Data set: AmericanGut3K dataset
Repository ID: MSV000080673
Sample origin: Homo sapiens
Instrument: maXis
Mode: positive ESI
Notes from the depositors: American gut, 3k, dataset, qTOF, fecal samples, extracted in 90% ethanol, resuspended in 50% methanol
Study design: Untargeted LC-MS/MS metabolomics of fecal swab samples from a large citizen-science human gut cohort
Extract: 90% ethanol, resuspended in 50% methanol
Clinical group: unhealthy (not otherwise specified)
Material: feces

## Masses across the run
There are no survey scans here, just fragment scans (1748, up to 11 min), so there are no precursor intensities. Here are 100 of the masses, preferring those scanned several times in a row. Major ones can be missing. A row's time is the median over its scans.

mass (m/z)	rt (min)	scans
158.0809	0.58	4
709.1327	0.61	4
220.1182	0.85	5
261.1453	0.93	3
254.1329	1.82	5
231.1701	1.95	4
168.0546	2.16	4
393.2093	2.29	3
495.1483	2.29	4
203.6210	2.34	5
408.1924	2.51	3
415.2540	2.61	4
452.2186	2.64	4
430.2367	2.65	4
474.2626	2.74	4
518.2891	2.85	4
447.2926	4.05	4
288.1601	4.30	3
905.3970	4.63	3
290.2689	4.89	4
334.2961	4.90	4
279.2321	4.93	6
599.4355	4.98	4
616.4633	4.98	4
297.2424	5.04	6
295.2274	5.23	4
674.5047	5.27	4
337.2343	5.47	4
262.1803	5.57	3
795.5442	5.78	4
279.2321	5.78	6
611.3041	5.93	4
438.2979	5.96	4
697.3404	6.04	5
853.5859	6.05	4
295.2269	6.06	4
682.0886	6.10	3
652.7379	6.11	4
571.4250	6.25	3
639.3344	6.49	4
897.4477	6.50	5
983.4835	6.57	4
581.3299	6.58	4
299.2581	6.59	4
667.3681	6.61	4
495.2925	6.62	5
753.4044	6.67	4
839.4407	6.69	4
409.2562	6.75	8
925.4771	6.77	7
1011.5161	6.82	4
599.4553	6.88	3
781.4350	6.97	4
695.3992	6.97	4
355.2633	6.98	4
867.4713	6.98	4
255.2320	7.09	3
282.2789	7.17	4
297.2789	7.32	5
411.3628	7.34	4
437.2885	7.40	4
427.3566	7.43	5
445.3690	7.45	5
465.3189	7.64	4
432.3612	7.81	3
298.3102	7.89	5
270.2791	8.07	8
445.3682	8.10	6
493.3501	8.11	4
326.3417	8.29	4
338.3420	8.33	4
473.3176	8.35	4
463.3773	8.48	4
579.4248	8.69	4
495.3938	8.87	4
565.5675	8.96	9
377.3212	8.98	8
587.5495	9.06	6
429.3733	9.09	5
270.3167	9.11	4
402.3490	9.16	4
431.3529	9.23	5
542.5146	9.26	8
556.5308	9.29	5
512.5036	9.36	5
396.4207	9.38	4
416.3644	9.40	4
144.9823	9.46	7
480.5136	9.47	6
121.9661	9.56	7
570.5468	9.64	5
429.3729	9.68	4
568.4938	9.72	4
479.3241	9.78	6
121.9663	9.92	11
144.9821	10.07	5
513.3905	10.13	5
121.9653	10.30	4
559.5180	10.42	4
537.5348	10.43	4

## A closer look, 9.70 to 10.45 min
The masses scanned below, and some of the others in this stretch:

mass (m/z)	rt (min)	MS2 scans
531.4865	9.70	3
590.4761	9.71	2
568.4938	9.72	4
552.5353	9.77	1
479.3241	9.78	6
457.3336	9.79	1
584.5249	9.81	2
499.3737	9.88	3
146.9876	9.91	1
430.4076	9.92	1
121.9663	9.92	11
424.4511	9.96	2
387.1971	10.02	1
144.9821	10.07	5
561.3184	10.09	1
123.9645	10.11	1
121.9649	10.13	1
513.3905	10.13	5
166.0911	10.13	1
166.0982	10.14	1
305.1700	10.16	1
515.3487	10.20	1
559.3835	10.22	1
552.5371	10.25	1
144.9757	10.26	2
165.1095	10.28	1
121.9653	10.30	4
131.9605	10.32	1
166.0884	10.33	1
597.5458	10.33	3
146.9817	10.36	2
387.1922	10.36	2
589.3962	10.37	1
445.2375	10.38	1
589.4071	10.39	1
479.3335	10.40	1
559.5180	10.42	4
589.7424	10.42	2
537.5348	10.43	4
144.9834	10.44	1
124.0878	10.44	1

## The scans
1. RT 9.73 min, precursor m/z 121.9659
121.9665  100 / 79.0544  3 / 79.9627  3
Likely inorganic or metal-containing ion. This scan alone may not settle the call.

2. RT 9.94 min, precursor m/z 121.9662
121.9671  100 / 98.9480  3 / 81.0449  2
Likely inorganic or metal-containing ion. This scan alone may not settle the call.

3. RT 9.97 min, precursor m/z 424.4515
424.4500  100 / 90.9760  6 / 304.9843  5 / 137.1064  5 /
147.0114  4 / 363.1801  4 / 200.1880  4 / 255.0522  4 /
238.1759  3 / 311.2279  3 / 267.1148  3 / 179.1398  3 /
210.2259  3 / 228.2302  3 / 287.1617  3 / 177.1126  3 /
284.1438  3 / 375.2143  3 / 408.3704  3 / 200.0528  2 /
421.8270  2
Tentative composition C28H58NO+. This scan alone may not settle the call.

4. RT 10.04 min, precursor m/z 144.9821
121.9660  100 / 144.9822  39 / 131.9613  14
Likely inorganic or metal-containing ion.

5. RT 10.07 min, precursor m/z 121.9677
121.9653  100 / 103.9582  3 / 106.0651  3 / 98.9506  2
Likely inorganic or metal-containing ion.

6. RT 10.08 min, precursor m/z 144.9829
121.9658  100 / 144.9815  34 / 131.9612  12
Tentative composition C5H2N2NaS+. This scan alone may not settle the call. Some main peaks are unassigned, so the spectrum may be mixed.

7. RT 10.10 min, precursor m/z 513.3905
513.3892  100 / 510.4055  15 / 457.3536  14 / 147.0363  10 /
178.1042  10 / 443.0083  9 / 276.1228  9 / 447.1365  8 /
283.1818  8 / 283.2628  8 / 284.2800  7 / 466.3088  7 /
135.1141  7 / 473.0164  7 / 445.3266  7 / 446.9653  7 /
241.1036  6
Tentative composition C33H53O4+. This scan alone may not settle the call.

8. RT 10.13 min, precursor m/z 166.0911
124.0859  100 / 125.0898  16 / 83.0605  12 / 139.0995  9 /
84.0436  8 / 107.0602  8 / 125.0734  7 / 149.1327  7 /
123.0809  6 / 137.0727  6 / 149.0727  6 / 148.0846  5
Formula: undetermined. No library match.

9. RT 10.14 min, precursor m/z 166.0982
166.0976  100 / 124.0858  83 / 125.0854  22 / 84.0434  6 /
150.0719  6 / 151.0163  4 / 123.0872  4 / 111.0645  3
Tentative composition C8H12N3O+. This scan alone may not settle the call.
Fragment ions: 166.0976 = C8H12N3O+ (precursor) | 124.0858 = C6H10N3+ (loss of C2H2O) | 84.0434 = C4H6NO+ (loss of C4H6N2)

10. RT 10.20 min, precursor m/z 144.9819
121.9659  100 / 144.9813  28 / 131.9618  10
Likely inorganic or metal-containing ion.

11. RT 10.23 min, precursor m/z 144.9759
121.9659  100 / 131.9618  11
Likely inorganic or metal-containing ion. This scan alone may not settle the call.

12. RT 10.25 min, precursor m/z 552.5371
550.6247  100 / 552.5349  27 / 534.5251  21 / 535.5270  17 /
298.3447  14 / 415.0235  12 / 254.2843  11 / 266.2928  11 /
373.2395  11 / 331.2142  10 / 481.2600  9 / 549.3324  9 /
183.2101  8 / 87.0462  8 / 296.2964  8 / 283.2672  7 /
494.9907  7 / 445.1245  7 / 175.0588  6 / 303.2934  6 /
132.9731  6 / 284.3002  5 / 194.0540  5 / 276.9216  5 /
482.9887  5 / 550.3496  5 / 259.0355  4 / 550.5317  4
The ion is C35H70NO3+. This scan alone may not settle the call.

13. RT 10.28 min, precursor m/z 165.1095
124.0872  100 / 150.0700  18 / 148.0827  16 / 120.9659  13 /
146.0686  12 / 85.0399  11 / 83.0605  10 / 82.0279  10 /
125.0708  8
Losses from the precursor: NH3 to 148.0827. Small ions: 83.0605 C4H7N2+. Formula: undetermined. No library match.

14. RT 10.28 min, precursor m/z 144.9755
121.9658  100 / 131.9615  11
Likely inorganic or metal-containing ion.

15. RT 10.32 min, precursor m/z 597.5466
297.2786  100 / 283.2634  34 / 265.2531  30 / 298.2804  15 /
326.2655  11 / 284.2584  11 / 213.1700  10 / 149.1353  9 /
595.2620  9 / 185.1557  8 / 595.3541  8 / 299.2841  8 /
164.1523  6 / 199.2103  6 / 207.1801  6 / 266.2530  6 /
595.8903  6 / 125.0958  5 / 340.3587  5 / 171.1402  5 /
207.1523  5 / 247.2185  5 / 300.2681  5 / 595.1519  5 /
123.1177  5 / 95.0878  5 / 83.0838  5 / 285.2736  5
Tentative composition C37H73O5+.
Fragment ions: 297.2786 = C19H37O2+ | 283.2634 = C18H35O2+ | 265.2531 = C18H33O+ | 125.0958 = C8H13O+

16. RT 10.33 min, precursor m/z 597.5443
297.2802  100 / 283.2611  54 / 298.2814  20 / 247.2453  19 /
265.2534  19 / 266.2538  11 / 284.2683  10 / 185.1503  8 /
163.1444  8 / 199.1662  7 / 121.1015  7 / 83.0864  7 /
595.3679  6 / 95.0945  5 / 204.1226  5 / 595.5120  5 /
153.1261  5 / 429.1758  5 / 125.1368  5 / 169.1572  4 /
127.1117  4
Tentative composition C37H73O5+. This scan alone may not settle the call.

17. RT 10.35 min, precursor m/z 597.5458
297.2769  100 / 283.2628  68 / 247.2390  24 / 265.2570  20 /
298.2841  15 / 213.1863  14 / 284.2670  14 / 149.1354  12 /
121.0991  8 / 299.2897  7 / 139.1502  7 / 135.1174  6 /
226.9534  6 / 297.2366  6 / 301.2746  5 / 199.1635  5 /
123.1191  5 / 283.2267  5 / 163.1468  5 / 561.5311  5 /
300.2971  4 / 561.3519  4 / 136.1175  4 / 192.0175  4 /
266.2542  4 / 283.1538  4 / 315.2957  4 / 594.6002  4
Tentative composition C37H73O5+. This scan alone may not settle the call.
Fragment ions: 301.2746 = C18H37O3+ | 297.2769 = C19H37O2+ | 283.2628 = C18H35O2+ | 283.2267 = C17H31O3+ | 163.1468 = C12H19+ | 135.1174 = C10H15+

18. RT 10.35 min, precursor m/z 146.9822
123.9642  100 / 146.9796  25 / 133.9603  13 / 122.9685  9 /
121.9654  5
Likely inorganic or metal-containing ion.

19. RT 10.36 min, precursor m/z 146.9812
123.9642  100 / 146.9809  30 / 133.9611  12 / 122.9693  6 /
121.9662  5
Likely inorganic or metal-containing ion.

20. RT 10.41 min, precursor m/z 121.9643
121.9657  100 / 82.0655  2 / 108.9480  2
Likely inorganic or metal-containing ion. This scan alone may not settle the call.

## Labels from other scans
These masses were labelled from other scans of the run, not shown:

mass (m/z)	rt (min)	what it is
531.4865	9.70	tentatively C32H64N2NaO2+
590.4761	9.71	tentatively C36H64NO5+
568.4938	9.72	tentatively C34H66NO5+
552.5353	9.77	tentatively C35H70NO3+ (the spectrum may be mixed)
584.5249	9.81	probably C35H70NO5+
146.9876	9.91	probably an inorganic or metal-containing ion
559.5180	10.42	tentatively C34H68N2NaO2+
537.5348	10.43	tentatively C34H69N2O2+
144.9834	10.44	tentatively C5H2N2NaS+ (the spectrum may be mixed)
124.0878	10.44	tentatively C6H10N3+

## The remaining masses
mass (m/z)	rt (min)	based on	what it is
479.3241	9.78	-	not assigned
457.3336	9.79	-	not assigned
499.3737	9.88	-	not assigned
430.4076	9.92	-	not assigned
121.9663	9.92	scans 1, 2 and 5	probably an inorganic or metal-containing ion
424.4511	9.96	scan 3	tentatively C28H58NO+
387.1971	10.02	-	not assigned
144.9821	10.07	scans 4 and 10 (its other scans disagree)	probably an inorganic or metal-containing ion
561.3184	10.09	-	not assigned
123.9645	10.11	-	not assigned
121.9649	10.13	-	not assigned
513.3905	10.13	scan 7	tentatively C33H53O4+
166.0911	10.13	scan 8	not assigned
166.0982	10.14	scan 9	tentatively C8H12N3O+
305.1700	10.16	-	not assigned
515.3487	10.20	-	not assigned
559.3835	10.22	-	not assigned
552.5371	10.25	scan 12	probably C35H70NO3+
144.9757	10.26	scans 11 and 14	probably an inorganic or metal-containing ion
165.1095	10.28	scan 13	not assigned
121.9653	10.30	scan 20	probably an inorganic or metal-containing ion
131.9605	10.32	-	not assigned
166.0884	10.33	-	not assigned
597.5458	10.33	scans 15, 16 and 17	tentatively C37H73O5+
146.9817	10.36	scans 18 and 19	probably an inorganic or metal-containing ion
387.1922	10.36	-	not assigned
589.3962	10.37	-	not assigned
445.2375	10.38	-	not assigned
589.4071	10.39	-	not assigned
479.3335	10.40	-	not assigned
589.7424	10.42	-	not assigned